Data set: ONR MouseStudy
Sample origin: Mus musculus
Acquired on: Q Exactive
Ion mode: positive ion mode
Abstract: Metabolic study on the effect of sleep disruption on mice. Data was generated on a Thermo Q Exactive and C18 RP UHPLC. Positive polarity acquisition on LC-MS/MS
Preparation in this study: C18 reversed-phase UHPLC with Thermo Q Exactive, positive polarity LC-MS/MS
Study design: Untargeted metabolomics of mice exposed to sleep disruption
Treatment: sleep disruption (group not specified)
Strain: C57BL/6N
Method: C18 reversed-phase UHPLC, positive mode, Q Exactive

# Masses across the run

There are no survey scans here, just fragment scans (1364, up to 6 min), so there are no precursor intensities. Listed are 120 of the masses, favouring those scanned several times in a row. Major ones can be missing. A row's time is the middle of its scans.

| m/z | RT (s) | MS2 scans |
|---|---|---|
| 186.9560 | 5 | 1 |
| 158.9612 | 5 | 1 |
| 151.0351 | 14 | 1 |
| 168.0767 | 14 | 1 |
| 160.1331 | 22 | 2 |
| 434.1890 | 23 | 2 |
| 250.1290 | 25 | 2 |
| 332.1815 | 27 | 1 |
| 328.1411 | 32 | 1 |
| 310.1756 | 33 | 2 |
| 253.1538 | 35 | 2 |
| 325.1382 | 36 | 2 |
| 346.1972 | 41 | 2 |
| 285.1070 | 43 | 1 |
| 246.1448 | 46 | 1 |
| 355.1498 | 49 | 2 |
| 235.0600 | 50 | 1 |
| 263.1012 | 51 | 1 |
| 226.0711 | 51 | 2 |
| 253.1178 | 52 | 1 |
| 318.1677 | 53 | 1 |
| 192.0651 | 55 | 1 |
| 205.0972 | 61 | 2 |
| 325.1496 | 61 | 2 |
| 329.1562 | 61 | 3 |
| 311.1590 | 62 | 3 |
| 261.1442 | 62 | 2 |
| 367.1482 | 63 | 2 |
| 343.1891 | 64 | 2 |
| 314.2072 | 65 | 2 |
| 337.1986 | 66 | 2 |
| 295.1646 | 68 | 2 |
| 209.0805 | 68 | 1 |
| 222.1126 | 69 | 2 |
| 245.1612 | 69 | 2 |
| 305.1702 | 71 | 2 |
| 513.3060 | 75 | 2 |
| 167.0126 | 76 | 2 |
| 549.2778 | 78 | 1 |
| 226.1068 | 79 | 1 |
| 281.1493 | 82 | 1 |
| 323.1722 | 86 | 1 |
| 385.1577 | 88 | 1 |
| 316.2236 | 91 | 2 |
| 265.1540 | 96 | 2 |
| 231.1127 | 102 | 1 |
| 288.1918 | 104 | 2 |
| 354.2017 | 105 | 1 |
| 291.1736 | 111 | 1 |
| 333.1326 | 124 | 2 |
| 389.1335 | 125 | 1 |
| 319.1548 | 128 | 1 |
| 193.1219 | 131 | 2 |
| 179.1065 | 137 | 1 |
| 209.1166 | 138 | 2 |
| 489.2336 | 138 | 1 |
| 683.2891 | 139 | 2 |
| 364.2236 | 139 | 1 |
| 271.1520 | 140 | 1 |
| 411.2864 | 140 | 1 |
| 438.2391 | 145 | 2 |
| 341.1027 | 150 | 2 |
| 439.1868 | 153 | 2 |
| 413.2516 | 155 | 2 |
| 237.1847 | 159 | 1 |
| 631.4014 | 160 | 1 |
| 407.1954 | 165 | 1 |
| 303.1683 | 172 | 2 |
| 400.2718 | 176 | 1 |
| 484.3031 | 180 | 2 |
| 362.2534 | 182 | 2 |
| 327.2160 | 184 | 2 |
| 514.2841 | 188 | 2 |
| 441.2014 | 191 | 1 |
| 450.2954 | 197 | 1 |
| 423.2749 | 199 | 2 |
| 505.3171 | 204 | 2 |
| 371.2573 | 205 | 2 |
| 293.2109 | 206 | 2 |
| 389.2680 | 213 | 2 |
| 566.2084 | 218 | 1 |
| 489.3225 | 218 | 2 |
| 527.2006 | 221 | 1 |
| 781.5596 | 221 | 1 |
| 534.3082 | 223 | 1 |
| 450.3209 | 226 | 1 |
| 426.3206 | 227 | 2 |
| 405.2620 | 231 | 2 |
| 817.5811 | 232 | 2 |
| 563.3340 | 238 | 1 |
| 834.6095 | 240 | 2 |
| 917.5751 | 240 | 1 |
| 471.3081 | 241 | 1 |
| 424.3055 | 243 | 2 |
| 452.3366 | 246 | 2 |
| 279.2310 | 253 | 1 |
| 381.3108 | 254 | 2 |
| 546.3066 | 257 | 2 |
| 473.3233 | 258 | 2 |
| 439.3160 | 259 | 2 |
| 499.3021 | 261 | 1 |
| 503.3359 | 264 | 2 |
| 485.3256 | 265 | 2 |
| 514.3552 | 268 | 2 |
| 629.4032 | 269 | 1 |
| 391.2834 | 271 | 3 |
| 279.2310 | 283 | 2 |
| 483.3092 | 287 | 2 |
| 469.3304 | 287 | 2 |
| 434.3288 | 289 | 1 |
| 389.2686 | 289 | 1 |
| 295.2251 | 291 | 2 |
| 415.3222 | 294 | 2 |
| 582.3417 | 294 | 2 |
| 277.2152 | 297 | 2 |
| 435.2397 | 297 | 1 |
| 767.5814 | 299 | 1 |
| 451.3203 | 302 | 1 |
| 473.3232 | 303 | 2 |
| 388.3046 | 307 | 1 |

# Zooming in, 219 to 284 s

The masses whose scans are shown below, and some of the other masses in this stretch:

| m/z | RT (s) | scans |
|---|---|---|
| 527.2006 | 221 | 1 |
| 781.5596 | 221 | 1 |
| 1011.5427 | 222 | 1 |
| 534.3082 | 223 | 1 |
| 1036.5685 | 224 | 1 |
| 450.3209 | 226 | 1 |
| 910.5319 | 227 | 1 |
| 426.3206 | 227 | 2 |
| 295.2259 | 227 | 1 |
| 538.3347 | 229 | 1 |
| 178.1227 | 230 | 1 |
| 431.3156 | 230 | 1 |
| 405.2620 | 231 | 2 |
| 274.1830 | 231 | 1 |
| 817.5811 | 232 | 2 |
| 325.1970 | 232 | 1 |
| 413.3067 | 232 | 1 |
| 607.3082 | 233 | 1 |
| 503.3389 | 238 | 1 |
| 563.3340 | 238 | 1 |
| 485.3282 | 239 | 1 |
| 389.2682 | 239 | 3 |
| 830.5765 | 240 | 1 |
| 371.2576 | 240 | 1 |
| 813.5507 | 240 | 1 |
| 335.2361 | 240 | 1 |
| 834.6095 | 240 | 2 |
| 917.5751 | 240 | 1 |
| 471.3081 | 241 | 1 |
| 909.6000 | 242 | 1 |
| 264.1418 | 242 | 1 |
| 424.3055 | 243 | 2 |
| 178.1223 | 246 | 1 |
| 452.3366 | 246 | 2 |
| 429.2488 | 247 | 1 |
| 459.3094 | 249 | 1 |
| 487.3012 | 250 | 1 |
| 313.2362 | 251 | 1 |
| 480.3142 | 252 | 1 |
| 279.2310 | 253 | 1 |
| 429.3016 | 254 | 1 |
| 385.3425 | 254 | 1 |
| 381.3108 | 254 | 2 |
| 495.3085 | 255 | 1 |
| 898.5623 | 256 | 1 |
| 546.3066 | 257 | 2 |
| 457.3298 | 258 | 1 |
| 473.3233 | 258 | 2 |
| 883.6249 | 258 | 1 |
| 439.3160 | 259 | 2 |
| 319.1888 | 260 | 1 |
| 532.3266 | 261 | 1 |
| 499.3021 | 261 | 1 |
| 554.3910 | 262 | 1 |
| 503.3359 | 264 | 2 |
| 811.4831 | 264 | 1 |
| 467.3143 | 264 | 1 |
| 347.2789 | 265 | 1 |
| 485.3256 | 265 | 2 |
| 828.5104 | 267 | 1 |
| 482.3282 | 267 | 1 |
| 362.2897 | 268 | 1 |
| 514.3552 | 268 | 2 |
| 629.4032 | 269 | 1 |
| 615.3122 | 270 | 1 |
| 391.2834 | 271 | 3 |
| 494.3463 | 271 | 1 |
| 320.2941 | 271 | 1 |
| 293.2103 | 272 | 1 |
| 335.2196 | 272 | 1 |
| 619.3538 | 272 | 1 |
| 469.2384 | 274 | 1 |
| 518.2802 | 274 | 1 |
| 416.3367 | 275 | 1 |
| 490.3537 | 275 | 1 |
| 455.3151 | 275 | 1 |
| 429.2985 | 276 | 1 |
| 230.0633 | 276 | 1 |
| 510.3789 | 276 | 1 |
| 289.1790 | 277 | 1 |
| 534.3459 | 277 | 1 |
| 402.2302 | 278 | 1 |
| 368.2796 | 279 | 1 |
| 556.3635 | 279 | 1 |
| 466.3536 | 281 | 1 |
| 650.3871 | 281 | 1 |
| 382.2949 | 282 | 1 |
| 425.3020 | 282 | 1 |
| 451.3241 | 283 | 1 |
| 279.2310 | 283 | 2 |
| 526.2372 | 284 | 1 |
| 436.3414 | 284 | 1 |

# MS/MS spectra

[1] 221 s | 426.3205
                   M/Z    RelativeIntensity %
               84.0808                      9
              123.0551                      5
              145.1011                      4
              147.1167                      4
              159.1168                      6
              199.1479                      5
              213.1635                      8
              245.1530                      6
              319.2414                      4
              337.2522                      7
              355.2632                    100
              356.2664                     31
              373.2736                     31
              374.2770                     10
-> Composition C24H44NO5+; not identified further. (p = 1.00).
Assigned peaks: 145.1011 C11H13+ | 147.1167 C11H15+ | 159.1168 C12H15+ | 199.1479 C15H19+ | 213.1635 C16H21+ | 337.2522 C24H33O+ | 355.2632 C24H35O2+ | 373.2736 C24H37O3+ (loss of 2 H2O + NH3)

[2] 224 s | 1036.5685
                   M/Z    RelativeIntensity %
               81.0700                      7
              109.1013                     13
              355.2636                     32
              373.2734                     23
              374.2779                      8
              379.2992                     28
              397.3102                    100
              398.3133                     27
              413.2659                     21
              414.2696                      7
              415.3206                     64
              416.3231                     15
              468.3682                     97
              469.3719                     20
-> Low-mass fragments fit 109.1013 C8H13+, 81.0700 C6H9+.

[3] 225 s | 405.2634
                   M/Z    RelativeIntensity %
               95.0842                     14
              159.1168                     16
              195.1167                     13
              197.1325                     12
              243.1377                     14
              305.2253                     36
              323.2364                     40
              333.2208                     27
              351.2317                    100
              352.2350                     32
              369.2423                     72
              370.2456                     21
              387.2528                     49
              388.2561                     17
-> C24H36O5, [M+H]+: 3a-7,12-diketo-cholanic-acid or an isomer (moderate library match). O=C(O)CCC(C)C1CCC2C3C(=O)CC4CC(O)CCC4(C)C3CC(=O)C12C.
Assigned peaks: 159.1168 C12H15+ | 195.1167 C15H15+ | 197.1325 C15H17+ | 243.1377 C16H19O2+ | 305.2253 C23H29+ | 323.2364 C23H31O+ | 333.2208 C24H29O+ | 351.2317 C24H31O2+ (loss of 3 H2O) | 369.2423 C24H33O3+ (loss of 2 H2O) | 387.2528 C24H35O4+ (loss of H2O)

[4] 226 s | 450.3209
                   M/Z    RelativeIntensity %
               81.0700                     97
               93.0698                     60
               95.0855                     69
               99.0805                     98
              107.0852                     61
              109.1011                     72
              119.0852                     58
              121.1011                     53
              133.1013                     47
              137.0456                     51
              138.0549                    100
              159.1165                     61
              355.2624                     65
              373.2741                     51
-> Composition C26H44NO5+; not identified further. (p = 0.99).
Assigned peaks: 81.0700 C6H9+ | 93.0698 C7H9+ | 95.0855 C7H11+ | 99.0805 C6H11O+ | 107.0852 C8H11+ | 109.1011 C8H13+ | 119.0852 C9H11+ | 159.1165 C12H15+ | 355.2624 C24H35O2+ | 373.2741 C24H37O3+ (loss of C2H7NO2)

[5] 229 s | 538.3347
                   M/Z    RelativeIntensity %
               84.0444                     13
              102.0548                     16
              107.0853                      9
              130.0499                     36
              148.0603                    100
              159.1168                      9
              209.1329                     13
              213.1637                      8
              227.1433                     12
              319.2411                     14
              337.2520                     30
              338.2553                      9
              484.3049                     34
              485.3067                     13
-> Glu-CA, CC(CCC(=O)NC(CCC(=O)O)C(=O)O)C1CCC2C3C(O)CC4CC(O)CCC4(C)C3CC(O)C12C or a close isomer (C29H47NO8, [M+H]+). (p = 0.95).
Assigned peaks: 84.0444 C4H6NO+ | 102.0548 C4H8NO2+ | 107.0853 C8H11+ | 130.0499 C5H8NO3+ | 148.0603 C5H10NO4+ | 159.1168 C12H15+ | 209.1329 C16H17+ | 213.1637 C16H21+ | 227.1433 C16H19O+ | 484.3049 C29H42NO5+ (loss of 3 H2O)
Candidates for C29H47NO8 [M+H]+, with the chance of each: Glu-CA, CC(CCC(=O)NC(CCC(=O)O)C(=O)O)C1CCC2C3C(O)CC4CC(O)CCC4(C)C3CC(O)C12C (0.37) | other (0.63)

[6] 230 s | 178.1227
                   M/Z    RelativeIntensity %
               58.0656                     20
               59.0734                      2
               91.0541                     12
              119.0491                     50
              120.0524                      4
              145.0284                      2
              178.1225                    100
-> Composition C11H16NO+; not identified further. (p = 1.00).
Assigned peaks: 58.0656 C3H8N+ | 91.0541 C7H7+ (loss of C4H9NO) | 119.0491 C8H7O+ (loss of C3H9N) | 178.1225 C11H16NO+ (precursor)
Candidates for C11H16NO [M]+, with the chance of each: (3-formylphenyl)methyl-trimethylazanium, C[N+](C)(C)Cc1cccc(C=O)c1 (0.34) | (2-formylphenyl)methyl-trimethylazanium, C[N+](C)(C)Cc1ccccc1C=O (0.27) | trimethyl(phenacyl)azanium, C[N+](C)(C)CC(=O)c1ccccc1 (0.16) | (4-formylphenyl)methyl-trimethylazanium, C[N+](C)(C)Cc1ccc(C=O)cc1 (0.04) | other (0.19)

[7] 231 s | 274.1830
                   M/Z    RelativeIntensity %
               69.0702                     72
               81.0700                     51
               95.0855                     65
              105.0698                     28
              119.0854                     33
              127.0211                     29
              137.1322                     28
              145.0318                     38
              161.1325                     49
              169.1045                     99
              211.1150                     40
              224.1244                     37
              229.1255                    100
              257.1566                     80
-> Composition C14H28NO2S+; not identified further. (p = 0.93).
Assigned peaks: 69.0702 C5H9+ | 81.0700 C6H9+ | 95.0855 C7H11+ | 105.0698 C8H9+ | 119.0854 C9H11+ | 127.0211 C6H7OS+ | 137.1322 C10H17+ | 145.0318 C6H9O2S+ | 161.1325 C12H17+ | 169.1045 C10H17S+ | 211.1150 C12H19OS+ | 229.1255 C12H21O2S+ (loss of C2H7N) | 257.1566 C14H25O2S+ (loss of NH3)

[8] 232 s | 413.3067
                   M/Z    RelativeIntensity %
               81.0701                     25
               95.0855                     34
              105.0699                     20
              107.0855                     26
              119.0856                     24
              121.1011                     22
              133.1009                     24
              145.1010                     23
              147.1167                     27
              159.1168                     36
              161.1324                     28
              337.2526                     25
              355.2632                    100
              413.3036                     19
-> Composition C27H41O3+; not identified further. (p = 0.99). Likely class: Steroids and steroid derivatives.
Assigned peaks: 81.0701 C6H9+ | 95.0855 C7H11+ | 105.0699 C8H9+ | 107.0855 C8H11+ | 119.0856 C9H11+ | 145.1010 C11H13+ | 147.1167 C11H15+ | 159.1168 C12H15+ | 161.1324 C12H17+ | 337.2526 C24H33O+ (loss of C3H8O2) | 355.2632 C24H35O2+ (loss of C3H6O) | 413.3036 C27H41O3+ (precursor)

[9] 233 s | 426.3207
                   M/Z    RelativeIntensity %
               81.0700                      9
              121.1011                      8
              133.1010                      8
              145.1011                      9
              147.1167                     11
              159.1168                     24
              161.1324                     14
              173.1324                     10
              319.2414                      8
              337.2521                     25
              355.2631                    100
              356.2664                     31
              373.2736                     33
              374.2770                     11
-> cholic acid, CC(CCC(=O)O)C1CCC2C3C(O)CC4CC(O)CCC4(C)C3CC(O)C12C or a close isomer (C24H40O5, [M+NH4]+). (p = 0.98).
Assigned peaks: 81.0700 C6H9+ | 145.1011 C11H13+ | 147.1167 C11H15+ | 159.1168 C12H15+ | 161.1324 C12H17+ | 173.1324 C13H17+ | 337.2521 C24H33O+ | 355.2631 C24H35O2+ | 373.2736 C24H37O3+ (loss of 2 H2O + NH3)
Candidates for C24H40O5 [M+NH4]+, with the chance of each: cholic acid, CC(CCC(=O)O)C1CCC2C3C(O)CC4CC(O)CCC4(C)C3CC(O)C12C (0.45) | Muricholic acid, CC(CCC(=O)O)C1CCC2C3C(O)C(O)C4CC(O)CCC4(C)C3CCC12C (0.10) | CC(CCC(=O)O)C1C(O)CC2C3C(O)CC4CCCCC4(C)C3CC(O)C21C (0.07) | CC(CCC(=O)O)C1CC(O)C2C3CCC4CC(O)CCC4(C)C3C(O)CC12C (0.05) | 1,3,12-Trihydroxycholan-24-oic acid, CC(CCC(=O)O)C1CCC2C3CCC4CC(O)CC(O)C4(C)C3CC(O)C12C (0.04) | other (0.29)

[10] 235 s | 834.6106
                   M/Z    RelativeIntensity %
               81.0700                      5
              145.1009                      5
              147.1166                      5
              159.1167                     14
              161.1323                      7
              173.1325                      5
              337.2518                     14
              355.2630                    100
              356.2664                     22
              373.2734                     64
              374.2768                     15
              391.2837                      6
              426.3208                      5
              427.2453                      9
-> Composition C48H84NO10+; not identified further. (p = 0.95).
Assigned peaks: 81.0700 C6H9+ | 145.1009 C11H13+ | 147.1166 C11H15+ | 159.1167 C12H15+ | 161.1323 C12H17+ | 173.1325 C13H17+ | 337.2518 C24H33O+ | 355.2630 C24H35O2+ | 373.2734 C24H37O3+ | 391.2837 C24H39O4+ | 426.3208 C24H44NO5+ | 427.2453 C26H35O5+

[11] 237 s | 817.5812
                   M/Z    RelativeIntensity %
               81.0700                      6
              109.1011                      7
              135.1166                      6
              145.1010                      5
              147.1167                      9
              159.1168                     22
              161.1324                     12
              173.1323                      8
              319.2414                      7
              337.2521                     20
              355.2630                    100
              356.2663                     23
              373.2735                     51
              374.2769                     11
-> Elutes with scan 9, and together they fit one molecule, C24H40O5, as [M+NH4]+ there and [2M+H]+ here. So this ion is probably C48H81O10+.
Assigned peaks: 81.0700 C6H9+ | 109.1011 C8H13+ | 135.1166 C10H15+ | 145.1010 C11H13+ | 147.1167 C11H15+ | 159.1168 C12H15+ | 161.1324 C12H17+ | 173.1323 C13H17+ | 319.2414 C24H31+ | 337.2521 C24H33O+ | 355.2630 C24H35O2+ | 373.2735 C24H37O3+

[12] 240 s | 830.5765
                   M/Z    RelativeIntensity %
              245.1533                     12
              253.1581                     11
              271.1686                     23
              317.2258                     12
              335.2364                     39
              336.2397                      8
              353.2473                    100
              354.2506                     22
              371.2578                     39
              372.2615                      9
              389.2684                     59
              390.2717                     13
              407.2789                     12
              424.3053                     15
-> Likely 7-Ketodeoxycholic acid, CC(CCC(=O)O)C1CCC2C3C(=O)CC4CC(O)CCC4(C)C3CC(O)C12C or a close isomer (C24H38O5, [2M+NH4]+). This ion alone may not settle the call. (p = 0.82).
Assigned peaks: 245.1533 C16H21O2+ | 253.1581 C18H21O+ | 271.1686 C18H23O2+ | 317.2258 C24H29+ | 335.2364 C24H31O+ | 353.2473 C24H33O2+ | 371.2578 C24H35O3+ | 389.2684 C24H37O4+ | 407.2789 C24H39O5+ | 424.3053 C24H42NO5+

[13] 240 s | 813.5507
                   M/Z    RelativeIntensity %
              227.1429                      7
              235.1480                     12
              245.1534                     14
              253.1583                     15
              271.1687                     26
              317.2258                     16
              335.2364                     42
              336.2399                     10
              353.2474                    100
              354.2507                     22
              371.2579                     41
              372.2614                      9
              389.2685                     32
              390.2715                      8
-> Comes out with scan 12, and together they fit one molecule, C24H38O5, as [2M+NH4]+ there and [2M+H]+ here. That would make the ion C48H77O10+.
Assigned peaks: 227.1429 C16H19O+ | 235.1480 C18H19+ | 245.1534 C16H21O2+ | 253.1583 C18H21O+ | 271.1687 C18H23O2+ | 317.2258 C24H29+ | 335.2364 C24H31O+ | 353.2474 C24H33O2+ | 371.2579 C24H35O3+ | 389.2685 C24H37O4+

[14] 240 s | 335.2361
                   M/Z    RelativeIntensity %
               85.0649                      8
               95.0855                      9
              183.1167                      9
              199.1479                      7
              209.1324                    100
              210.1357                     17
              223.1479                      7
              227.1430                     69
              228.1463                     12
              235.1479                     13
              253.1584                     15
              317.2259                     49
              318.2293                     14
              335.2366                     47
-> Ion formula probably C24H31O+. May be an in-source fragment. (p = 0.85).
Assigned peaks: 85.0649 C5H9O+ | 95.0855 C7H11+ | 183.1167 C14H15+ | 199.1479 C15H19+ | 209.1324 C16H17+ | 223.1479 C17H19+ | 227.1430 C16H19O+ | 235.1479 C18H19+ | 253.1584 C18H21O+ (loss of C6H10) | 317.2259 C24H29+ (loss of H2O) | 335.2366 C24H31O+ (precursor)

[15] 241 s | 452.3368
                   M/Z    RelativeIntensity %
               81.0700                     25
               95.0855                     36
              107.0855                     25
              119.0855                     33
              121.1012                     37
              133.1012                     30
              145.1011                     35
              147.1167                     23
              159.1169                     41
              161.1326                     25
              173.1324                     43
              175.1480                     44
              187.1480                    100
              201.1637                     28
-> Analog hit: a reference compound | CCC1C(O)C2C(CC(O)C3(C)C(C(C)CC(C)C(=O)O)CCC23)C2(C)CCC(O)CC12 | [M+NH4]+ | delta -16.0313 | -CH4. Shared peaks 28, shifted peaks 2. Formula C26H42O5, [M+NH4]+. Treat the relationship as a lead only.
Assigned peaks: 81.0700 C6H9+ | 95.0855 C7H11+ | 107.0855 C8H11+ | 119.0855 C9H11+ | 145.1011 C11H13+ | 147.1167 C11H15+ | 159.1169 C12H15+ | 161.1326 C12H17+ | 173.1324 C13H17+ | 175.1480 C13H19+ | 187.1480 C14H19+ | 201.1637 C15H21+

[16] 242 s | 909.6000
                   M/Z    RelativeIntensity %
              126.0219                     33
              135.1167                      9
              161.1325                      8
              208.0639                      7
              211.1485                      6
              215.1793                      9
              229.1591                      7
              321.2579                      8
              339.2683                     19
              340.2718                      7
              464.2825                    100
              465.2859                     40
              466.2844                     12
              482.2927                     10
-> Low-mass fragments fit 161.1325 C12H17+, 135.1167 C10H15+.

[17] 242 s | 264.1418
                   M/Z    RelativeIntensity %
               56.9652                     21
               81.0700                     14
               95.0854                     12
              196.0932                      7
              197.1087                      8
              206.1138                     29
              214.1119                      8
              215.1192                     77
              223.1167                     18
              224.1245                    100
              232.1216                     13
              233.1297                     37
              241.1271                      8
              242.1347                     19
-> Low-mass fragments fit 95.0854 C7H11+, 81.0700 C6H9+.

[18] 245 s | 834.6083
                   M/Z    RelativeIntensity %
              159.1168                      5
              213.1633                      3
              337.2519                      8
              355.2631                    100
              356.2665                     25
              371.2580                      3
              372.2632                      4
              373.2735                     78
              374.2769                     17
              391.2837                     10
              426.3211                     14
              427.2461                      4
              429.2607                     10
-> Composition C48H84NO10+; not identified further. (p = 0.97).
Assigned peaks: 159.1168 C12H15+ | 337.2519 C24H33O+ | 355.2631 C24H35O2+ | 373.2735 C24H37O3+ | 391.2837 C24H39O4+ | 426.3211 C24H44NO5+ | 427.2461 C26H35O5+ | 429.2607 C26H37O5+

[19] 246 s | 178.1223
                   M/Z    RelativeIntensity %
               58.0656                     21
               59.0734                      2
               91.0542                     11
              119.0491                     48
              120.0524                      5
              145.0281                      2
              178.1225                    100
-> Composition C11H16NO+; not identified further. (p = 1.00).
Assigned peaks: 58.0656 C3H8N+ | 91.0542 C7H7+ (loss of C4H9NO) | 119.0491 C8H7O+ (loss of C3H9N) | 178.1225 C11H16NO+ (precursor)
Candidates for C11H16NO [M]+, with the chance of each: (3-formylphenyl)methyl-trimethylazanium, C[N+](C)(C)Cc1cccc(C=O)c1 (0.34) | (2-formylphenyl)methyl-trimethylazanium, C[N+](C)(C)Cc1ccccc1C=O (0.27) | trimethyl(phenacyl)azanium, C[N+](C)(C)CC(=O)c1ccccc1 (0.16) | (4-formylphenyl)methyl-trimethylazanium, C[N+](C)(C)Cc1ccc(C=O)cc1 (0.04) | other (0.19)

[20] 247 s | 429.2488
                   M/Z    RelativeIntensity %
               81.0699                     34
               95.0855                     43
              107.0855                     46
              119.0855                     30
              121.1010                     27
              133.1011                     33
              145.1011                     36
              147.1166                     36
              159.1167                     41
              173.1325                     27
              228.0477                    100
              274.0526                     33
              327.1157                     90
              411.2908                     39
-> Low-mass fragments fit 173.1325 C13H17+, 159.1167 C12H15+, 147.1166 C11H15+, 145.1011 C11H13+, 119.0855 C9H11+, 107.0855 C8H11+, 95.0855 C7H11+, 81.0699 C6H9+.

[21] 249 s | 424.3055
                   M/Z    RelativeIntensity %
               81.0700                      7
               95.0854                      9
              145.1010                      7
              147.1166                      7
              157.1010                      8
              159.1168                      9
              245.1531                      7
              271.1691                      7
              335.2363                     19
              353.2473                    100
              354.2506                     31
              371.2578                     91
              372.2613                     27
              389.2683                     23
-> Elutes with scan 12, and together they fit one molecule, C24H38O5, as [2M+NH4]+ there and [M+NH4]+ here. From this scan alone: Likely 3-Dehydrocholic acid, CC(CCC(=O)O)C1CCC2C3C(O)CC4CC(=O)CCC4(C)C3CC(O)C12C or a close isomer (C24H38O5, [M+NH4]+). (p = 0.86). Likely class: Steroids and steroid derivatives.
Assigned peaks: 81.0700 C6H9+ | 95.0854 C7H11+ | 145.1010 C11H13+ | 147.1166 C11H15+ | 157.1010 C12H13+ | 159.1168 C12H15+ | 335.2363 C24H31O+ | 353.2473 C24H33O2+ | 371.2578 C24H35O3+ (loss of 2 H2O + NH3) | 389.2683 C24H37O4+ (loss of H2O + NH3)
Candidates for C24H38O5 [M+NH4]+, with the chance of each: 3-Dehydrocholic acid, CC(CCC(=O)O)C1CCC2C3C(O)CC4CC(=O)CCC4(C)C3CC(O)C12C (0.38) | other (0.62)

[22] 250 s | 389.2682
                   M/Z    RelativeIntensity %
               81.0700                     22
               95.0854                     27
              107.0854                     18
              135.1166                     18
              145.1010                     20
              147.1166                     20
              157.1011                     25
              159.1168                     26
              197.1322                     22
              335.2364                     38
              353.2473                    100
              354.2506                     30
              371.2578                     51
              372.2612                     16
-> Comes out with scan 12, and the two masses fit one molecule, C24H38O5, as [2M+NH4]+ there and [M+H-H2O]+ here. That would make the ion C24H37O4+.
Assigned peaks: 81.0700 C6H9+ | 95.0854 C7H11+ | 107.0854 C8H11+ | 135.1166 C10H15+ | 145.1010 C11H13+ | 147.1166 C11H15+ | 157.1011 C12H13+ | 159.1168 C12H15+ | 197.1322 C15H17+ | 335.2364 C24H31O+ (loss of 3 H2O) | 353.2473 C24H33O2+ (loss of 2 H2O) | 371.2578 C24H35O3+ (loss of H2O)

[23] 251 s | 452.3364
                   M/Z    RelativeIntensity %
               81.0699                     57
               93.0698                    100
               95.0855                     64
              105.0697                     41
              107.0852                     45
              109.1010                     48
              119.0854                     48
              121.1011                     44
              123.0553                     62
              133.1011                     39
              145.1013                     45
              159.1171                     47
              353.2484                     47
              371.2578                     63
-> Composition C26H46NO5+; not identified further. (p = 0.99).
Assigned peaks: 81.0699 C6H9+ | 93.0698 C7H9+ | 95.0855 C7H11+ | 105.0697 C8H9+ | 107.0852 C8H11+ | 109.1010 C8H13+ | 119.0854 C9H11+ | 145.1013 C11H13+ | 159.1171 C12H15+ | 353.2484 C24H33O2+ | 371.2578 C24H35O3+

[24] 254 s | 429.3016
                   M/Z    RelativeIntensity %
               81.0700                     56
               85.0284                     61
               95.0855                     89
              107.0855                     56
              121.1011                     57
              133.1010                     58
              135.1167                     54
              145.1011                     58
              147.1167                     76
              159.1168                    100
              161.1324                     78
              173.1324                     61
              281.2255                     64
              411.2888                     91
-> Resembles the [M+H]+ spectrum of Hecogenin (CC1CCC2(OC1)OC1CC3C4CCC5CC(O)CCC5(C)C4CC(=O)C3(C)C1C2C, m/z 431.3156); the precursor differs by -H2. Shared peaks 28, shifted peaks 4. Ion C27H41O4+, neutral C27H40O4. The formula is firmer than the structure.
Assigned peaks: 81.0700 C6H9+ | 95.0855 C7H11+ | 107.0855 C8H11+ | 135.1167 C10H15+ | 145.1011 C11H13+ | 147.1167 C11H15+ | 159.1168 C12H15+ | 161.1324 C12H17+ | 173.1324 C13H17+ | 281.2255 C21H29+ | 411.2888 C27H39O3+ (loss of H2O)

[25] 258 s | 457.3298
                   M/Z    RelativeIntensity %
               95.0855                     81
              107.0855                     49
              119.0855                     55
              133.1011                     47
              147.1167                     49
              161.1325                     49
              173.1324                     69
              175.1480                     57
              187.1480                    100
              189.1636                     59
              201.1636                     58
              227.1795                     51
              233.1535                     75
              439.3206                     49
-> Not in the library, but it fragments like Platanic acid (CC(=O)C1CCC2(C(=O)O)CCC3(C)C(CCC4C5(C)CCC(O)C(C)(C)C5CCC43C)C12) offset by -2.0157 = -H2. 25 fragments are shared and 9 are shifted. Formula C29H44O4, [M+H]+. Most simply two fewer hydrogens (one more ring or double bond), position undetermined. The formula is firmer than the structure.
Assigned peaks: 95.0855 C7H11+ | 107.0855 C8H11+ | 119.0855 C9H11+ | 147.1167 C11H15+ | 161.1325 C12H17+ | 173.1324 C13H17+ | 175.1480 C13H19+ | 187.1480 C14H19+ | 189.1636 C14H21+ | 201.1636 C15H21+ | 233.1535 C15H21O2+ | 439.3206 C29H43O3+ (loss of H2O)

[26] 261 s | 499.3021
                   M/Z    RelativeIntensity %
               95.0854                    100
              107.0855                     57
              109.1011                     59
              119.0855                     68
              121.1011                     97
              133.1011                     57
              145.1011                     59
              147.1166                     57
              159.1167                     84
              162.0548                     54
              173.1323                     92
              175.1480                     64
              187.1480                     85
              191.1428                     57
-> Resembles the [M+H]+ spectrum of ilexgeninA (CC1CCC2(C(=O)O)CCC3(C)C(=CCC4C5(C)CCC(O)C(C)(C(=O)O)C5CCC43C)C2C1(C)O, m/z 503.3367); the precursor differs by -H4. 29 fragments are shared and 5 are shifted. So [M+H]+ of C30H42O6. The formula is firmer than the structure.
Assigned peaks: 95.0854 C7H11+ | 107.0855 C8H11+ | 109.1011 C8H13+ | 119.0855 C9H11+ | 145.1011 C11H13+ | 147.1166 C11H15+ | 159.1167 C12H15+ | 173.1323 C13H17+ | 175.1480 C13H19+ | 187.1480 C14H19+

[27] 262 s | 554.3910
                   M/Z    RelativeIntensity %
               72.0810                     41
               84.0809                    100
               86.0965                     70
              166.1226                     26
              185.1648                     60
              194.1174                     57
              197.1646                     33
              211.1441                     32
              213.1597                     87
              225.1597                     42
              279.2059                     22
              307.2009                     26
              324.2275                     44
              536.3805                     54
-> C28H52N5O6+; most likely C28H51N5O6 as [M+H]+. No structure assigned. (p = 0.91).
Assigned peaks: 72.0810 C4H10N+ | 84.0809 C5H10N+ | 86.0965 C5H12N+ | 166.1226 C10H16NO+ | 185.1648 C10H21N2O+ | 194.1174 C11H16NO2+ | 197.1646 C11H21N2O+ | 211.1441 C11H19N2O2+ | 213.1597 C11H21N2O2+ | 225.1597 C12H21N2O2+ | 279.2059 C16H27N2O2+ | 307.2009 C17H27N2O3+ | 324.2275 C17H30N3O3+ | 536.3805 C28H50N5O5+ (loss of H2O)

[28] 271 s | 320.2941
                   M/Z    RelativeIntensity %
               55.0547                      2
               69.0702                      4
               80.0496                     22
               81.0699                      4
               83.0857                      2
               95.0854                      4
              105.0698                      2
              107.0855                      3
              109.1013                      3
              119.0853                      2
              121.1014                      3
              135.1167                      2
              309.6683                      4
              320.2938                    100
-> Composition C21H38NO+; not identified further. (p = 0.99).
Assigned peaks: 55.0547 C4H7+ | 69.0702 C5H9+ | 80.0496 C5H6N+ | 81.0699 C6H9+ | 83.0857 C6H11+ | 95.0854 C7H11+ | 105.0698 C8H9+ | 107.0855 C8H11+ | 109.1013 C8H13+ | 119.0853 C9H11+ | 135.1167 C10H15+ | 320.2938 C21H38NO+ (precursor)

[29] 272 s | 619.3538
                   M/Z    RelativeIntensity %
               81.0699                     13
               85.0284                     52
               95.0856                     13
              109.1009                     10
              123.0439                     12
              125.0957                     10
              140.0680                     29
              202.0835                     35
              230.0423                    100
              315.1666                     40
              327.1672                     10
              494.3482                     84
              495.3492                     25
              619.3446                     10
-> Low-mass fragments fit 109.1009 C8H13+, 95.0856 C7H11+, 85.0284 C4H5O2+, 81.0699 C6H9+.

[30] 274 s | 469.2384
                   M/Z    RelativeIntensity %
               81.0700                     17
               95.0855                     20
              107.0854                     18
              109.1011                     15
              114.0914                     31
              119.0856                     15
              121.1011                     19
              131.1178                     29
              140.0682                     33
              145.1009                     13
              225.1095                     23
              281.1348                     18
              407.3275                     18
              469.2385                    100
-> Ion formula probably C22H38NaO9+. This ion alone may not settle the call. (p = 0.52).
Assigned peaks: 81.0700 C6H9+ | 95.0855 C7H11+ | 107.0854 C8H11+ | 109.1011 C8H13+ | 119.0856 C9H11+ | 145.1009 C11H13+ | 225.1095 C10H18NaO4+ | 281.1348 C13H22NaO5+ | 469.2385 C22H38NaO9+ (precursor)

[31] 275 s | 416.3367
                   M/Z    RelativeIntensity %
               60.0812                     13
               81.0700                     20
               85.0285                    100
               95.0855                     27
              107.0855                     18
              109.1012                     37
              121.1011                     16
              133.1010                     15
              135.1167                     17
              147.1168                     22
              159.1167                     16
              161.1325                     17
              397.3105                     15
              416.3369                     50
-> acylcarnitine; CAR 16:0;O; C23H45NO5; [M+H]+.
Assigned peaks: 60.0812 C3H10N+ | 81.0700 C6H9+ | 85.0285 C4H5O2+ | 95.0855 C7H11+ | 107.0855 C8H11+ | 109.1012 C8H13+ | 135.1167 C10H15+ | 147.1168 C11H15+ | 159.1167 C12H15+ | 161.1325 C12H17+ | 416.3369 C23H46NO5+ (precursor)

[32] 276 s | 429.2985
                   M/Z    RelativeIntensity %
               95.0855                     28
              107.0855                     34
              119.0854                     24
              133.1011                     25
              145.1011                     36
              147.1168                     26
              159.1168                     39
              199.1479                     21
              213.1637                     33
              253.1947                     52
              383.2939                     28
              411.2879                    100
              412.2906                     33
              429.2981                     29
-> Level 3: related to the [M+H-2H2O]+ ion of Anhydroscymnol, CC(CCC1OCC1CO)C1CCC2C3C(O)CC4CC(O)CCC4(C)C3CC(O)C12C, with +O -H2 (+13.9793 Da). (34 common, 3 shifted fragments) Ion formula C27H41O4+. Suggests CH2 oxidized to a carbonyl. The scaffold is a hypothesis.
Assigned peaks: 107.0855 C8H11+ | 119.0854 C9H11+ | 145.1011 C11H13+ | 147.1168 C11H15+ | 159.1168 C12H15+ | 199.1479 C15H19+ | 213.1637 C16H21+ | 253.1947 C19H25+ | 411.2879 C27H39O3+ (loss of H2O) | 429.2981 C27H41O4+ (precursor)

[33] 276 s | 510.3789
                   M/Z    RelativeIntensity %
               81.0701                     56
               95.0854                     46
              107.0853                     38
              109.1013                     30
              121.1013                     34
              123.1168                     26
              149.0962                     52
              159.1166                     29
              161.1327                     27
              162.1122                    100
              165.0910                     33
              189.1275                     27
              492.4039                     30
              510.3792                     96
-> Ion formula probably C29H52NO6+. (p = 0.55).
Assigned peaks: 81.0701 C6H9+ | 95.0854 C7H11+ | 107.0853 C8H11+ | 109.1013 C8H13+ | 123.1168 C9H15+ | 149.0962 C10H13O+ | 159.1166 C12H15+ | 161.1327 C12H17+ | 162.1122 C7H16NO3+ | 165.0910 C10H13O2+ | 189.1275 C13H17O+ | 510.3792 C29H52NO6+ (precursor)

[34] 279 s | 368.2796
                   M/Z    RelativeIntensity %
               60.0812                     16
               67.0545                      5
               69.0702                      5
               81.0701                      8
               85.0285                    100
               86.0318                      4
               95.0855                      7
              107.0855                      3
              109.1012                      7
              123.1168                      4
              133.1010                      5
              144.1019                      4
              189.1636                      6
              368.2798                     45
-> Composition C21H38NO4+; not identified further. (p = 1.00).
Assigned peaks: 60.0812 C3H10N+ | 67.0545 C5H7+ | 69.0702 C5H9+ | 81.0701 C6H9+ | 85.0285 C4H5O2+ | 95.0855 C7H11+ | 109.1012 C8H13+ | 189.1636 C14H21+ | 368.2798 C21H38NO4+ (precursor)

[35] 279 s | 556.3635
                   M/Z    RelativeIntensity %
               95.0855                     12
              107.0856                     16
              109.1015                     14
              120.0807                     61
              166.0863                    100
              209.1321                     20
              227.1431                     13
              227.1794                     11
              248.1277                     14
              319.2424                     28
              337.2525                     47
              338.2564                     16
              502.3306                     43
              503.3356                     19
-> Phe-CA, C33H49NO6, [M+H]+, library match (level 2). SMILES CC(CCC(=O)NC(Cc1ccccc1)C(=O)O)C1CCC2C3C(O)CC4CC(O)CCC4(C)C3CC(O)C12C.
Assigned peaks: 95.0855 C7H11+ | 107.0856 C8H11+ | 109.1015 C8H13+ | 120.0807 C8H10N+ phenylalanine immonium | 166.0863 C9H12NO2+ (*NC(Cc1ccccc1)C(=O)O) | 209.1321 C16H17+ | 227.1431 C16H19O+ | 227.1794 C17H23+ | 248.1277 C14H18NO3+ (*C(C)CCC(=O)NC(Cc1ccccc1)C(=O)O) | 319.2424 C24H31+ | 337.2525 C24H33O+ | 502.3306 C33H44NO3+ (loss of 3 H2O)

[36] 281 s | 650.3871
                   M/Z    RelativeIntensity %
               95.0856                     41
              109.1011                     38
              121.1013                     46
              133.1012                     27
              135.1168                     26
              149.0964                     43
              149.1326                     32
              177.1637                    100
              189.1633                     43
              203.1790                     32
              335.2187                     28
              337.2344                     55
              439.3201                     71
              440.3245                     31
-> C35H56NO10+; most likely C35H52O10 as [M+NH4]+. No structure assigned. (p = 0.94).
Assigned peaks: 95.0856 C7H11+ | 109.1011 C8H13+ | 135.1168 C10H15+ | 149.0964 C10H13O+ | 149.1326 C11H17+ | 177.1637 C13H21+ | 189.1633 C14H21+ | 203.1790 C15H23+ | 439.3201 C29H43O3+

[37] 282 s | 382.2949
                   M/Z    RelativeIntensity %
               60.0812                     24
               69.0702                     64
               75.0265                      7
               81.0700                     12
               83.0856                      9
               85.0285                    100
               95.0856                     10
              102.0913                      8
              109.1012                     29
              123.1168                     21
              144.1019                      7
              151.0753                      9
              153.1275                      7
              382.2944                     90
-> Composition C22H40NO4+; not identified further. (p = 1.00).
Assigned peaks: 60.0812 C3H10N+ | 69.0702 C5H9+ | 81.0700 C6H9+ | 83.0856 C6H11+ | 85.0285 C4H5O2+ | 95.0856 C7H11+ | 102.0913 C5H12NO+ | 109.1012 C8H13+ | 123.1168 C9H15+ | 144.1019 C7H14NO2+ | 151.0753 C9H11O2+ | 153.1275 C10H17O+ | 382.2944 C22H40NO4+ (precursor)

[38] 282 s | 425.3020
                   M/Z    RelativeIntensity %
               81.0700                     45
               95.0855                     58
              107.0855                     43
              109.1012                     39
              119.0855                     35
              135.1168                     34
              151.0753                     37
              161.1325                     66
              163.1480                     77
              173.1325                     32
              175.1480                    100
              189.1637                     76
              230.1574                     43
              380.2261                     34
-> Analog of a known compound (CC(=CCCC(C)C1CCC2(C)C3=CCC4C(C)(C)C(=O)CCC4(C)C3CCC12C)C(=O)O); mass difference -30.0470, -C2H6. 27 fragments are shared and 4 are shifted. So [M+H]+ of C28H40O3. Treat the relationship as a lead only.
Assigned peaks: 81.0700 C6H9+ | 95.0855 C7H11+ | 107.0855 C8H11+ | 109.1012 C8H13+ | 119.0855 C9H11+ | 135.1168 C10H15+ | 161.1325 C12H17+ | 163.1480 C12H19+ | 173.1325 C13H17+ | 175.1480 C13H19+ | 189.1637 C14H21+

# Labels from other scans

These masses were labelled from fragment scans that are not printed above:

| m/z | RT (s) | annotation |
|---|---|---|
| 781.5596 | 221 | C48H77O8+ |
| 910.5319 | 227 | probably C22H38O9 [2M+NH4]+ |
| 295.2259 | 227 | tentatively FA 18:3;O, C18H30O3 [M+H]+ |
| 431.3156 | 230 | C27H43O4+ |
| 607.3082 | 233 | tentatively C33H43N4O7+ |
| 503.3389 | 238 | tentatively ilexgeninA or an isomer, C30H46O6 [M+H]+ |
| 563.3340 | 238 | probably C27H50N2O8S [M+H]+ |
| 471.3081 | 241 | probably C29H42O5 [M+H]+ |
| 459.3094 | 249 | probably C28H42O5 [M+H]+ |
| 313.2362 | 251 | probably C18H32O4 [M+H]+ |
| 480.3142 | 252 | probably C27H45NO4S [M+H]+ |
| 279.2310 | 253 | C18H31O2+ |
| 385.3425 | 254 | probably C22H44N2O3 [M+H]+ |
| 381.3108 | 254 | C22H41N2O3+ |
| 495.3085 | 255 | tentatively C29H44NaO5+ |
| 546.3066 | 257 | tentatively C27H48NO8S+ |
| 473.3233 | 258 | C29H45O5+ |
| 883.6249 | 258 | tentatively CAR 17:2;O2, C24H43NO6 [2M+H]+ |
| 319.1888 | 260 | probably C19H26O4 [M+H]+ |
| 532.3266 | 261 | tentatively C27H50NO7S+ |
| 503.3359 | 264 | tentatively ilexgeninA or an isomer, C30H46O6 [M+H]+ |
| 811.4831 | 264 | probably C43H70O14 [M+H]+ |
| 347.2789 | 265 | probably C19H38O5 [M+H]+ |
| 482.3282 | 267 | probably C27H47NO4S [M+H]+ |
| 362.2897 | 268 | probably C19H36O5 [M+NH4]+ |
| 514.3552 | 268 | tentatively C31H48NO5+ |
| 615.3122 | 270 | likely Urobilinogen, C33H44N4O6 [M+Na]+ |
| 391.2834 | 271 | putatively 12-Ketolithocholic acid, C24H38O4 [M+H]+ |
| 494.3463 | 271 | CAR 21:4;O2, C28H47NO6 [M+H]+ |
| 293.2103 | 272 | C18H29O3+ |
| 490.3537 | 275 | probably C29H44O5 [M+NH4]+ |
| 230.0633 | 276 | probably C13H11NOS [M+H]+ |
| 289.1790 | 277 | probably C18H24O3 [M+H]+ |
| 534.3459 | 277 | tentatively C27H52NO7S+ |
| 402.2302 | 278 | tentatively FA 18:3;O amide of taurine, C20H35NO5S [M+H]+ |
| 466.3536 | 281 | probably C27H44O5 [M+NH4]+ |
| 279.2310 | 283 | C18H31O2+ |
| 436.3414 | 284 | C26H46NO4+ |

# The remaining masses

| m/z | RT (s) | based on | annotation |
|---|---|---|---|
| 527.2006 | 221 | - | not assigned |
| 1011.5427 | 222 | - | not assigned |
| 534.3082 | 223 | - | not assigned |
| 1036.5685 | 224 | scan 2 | not assigned |
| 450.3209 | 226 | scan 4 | C26H44NO5+ |
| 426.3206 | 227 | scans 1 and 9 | cholic acid or an isomer, C24H40O5 [M+NH4]+ |
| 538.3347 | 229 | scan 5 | Glu-CA or an isomer, C29H47NO8 [M+H]+ |
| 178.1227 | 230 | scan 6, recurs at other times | C11H16NO+ (perhaps background, or a peak's tail) |
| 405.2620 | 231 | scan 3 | tentatively 3a-7,12-diketo-cholanic-acid or an isomer, C24H36O5 [M+H]+ |
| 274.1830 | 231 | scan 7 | C14H28NO2S+ |
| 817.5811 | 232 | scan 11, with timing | probably [2M+H]+ of the molecule that gives 426.3206 (cholic acid or an isomer) |
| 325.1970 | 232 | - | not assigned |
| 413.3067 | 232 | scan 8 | C27H41O3+ |
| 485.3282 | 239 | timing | probably [M+H-H2O]+ of the molecule that gives 503.3389 (tentatively ilexgeninA or an isomer) |
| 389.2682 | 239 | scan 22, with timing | probably [M+H-H2O]+ of the molecule that gives 424.3055 (likely 3-Dehydrocholic acid or an isomer) |
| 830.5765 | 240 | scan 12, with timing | likely 7-Ketodeoxycholic acid or an isomer, C24H38O5 [2M+NH4]+, though it may just be [2M+NH4]+ of the molecule that gives 424.3055 (likely 3-Dehydrocholic acid or an isomer) |
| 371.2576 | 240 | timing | probably [M+H-2H2O]+ of the molecule that gives 424.3055 (likely 3-Dehydrocholic acid or an isomer) |
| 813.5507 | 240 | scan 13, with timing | probably [2M+H]+ of the molecule that gives 424.3055 (likely 3-Dehydrocholic acid or an isomer) |
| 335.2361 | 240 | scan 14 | tentatively C24H31O+ |
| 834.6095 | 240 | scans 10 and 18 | C48H84NO10+ |
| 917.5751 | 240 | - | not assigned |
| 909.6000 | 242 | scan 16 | not assigned |
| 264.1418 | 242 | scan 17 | not assigned |
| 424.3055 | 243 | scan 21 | likely 3-Dehydrocholic acid or an isomer, C24H38O5 [M+NH4]+ |
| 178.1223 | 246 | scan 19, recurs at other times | C11H16NO+ (perhaps background, or a peak's tail) |
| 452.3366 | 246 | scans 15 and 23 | probably C26H42O5 [M+NH4]+ |
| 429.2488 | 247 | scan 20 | not assigned |
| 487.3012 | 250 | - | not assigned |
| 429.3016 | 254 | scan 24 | probably C27H40O4 [M+H]+ |
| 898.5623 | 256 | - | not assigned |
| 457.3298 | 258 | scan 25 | probably C29H44O4 [M+H]+ |
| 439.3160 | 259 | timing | probably [M+H-H2O]+ of the molecule that gives 457.3298 (C29H44O4) |
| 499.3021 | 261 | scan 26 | probably C30H42O6 [M+H]+ |
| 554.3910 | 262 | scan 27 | probably C28H51N5O6 [M+H]+ |
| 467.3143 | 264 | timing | probably [M+H-2H2O]+ of the molecule that gives 503.3359 (tentatively ilexgeninA or an isomer) |
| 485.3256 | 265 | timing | probably [M+H-H2O]+ of the molecule that gives 503.3359 (tentatively ilexgeninA or an isomer) |
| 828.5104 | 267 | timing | probably [M+NH4]+ of the molecule that gives 811.4831 (C43H70O14) |
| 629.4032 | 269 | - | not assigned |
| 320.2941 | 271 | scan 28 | C21H38NO+ |
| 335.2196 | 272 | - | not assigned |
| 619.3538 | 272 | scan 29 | not assigned |
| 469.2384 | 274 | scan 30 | tentatively C22H38NaO9+ |
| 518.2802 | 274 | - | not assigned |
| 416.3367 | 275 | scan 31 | CAR 16:0;O, C23H45NO5 [M+H]+ |
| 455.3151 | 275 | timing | probably [M+H-H2O]+ of the molecule that gives 490.3537 (C29H44O5) |
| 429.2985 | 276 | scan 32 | C27H41O4+ |
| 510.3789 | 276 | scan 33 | tentatively C29H52NO6+ |
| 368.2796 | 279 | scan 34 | C21H38NO4+ |
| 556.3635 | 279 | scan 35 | putatively Phe-CA, C33H49NO6 [M+H]+ |
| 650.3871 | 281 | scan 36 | probably C35H52O10 [M+NH4]+ |
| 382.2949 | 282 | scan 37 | C22H40NO4+ |
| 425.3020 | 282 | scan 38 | probably C28H40O3 [M+H]+ |
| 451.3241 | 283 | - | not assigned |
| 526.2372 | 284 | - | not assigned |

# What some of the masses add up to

- At 227 s, 2 masses probably come from one molecule, cholic acid or an isomer (C24H40O5): 426.3206 [M+NH4]+ and 817.5811 [2M+H]+.
- At 238 s, 2 masses probably come from one molecule, tentatively ilexgeninA or an isomer (C30H46O6): 503.3389 [M+H]+ and 485.3282 [M+H-H2O]+.
- At 243 s, 4 masses probably come from one molecule, likely 3-Dehydrocholic acid or an isomer (C24H38O5): 424.3055 [M+NH4]+, 389.2682 [M+H-H2O]+, 371.2576 [M+H-2H2O]+ and 813.5507 [2M+H]+.
- At 258 s, 2 masses probably come from one molecule, C29H44O4: 457.3298 [M+H]+ and 439.3160 [M+H-H2O]+.
- At 264 s, 3 masses probably come from one molecule, tentatively ilexgeninA or an isomer (C30H46O6): 503.3359 [M+H]+, 485.3256 [M+H-H2O]+ and 467.3143 [M+H-2H2O]+.
- At 264 s, 2 masses probably come from one molecule, C43H70O14: 811.4831 [M+H]+ and 828.5104 [M+NH4]+.
- At 275 s, 2 masses probably come from one molecule, C29H44O5: 490.3537 [M+NH4]+ and 455.3151 [M+H-H2O]+.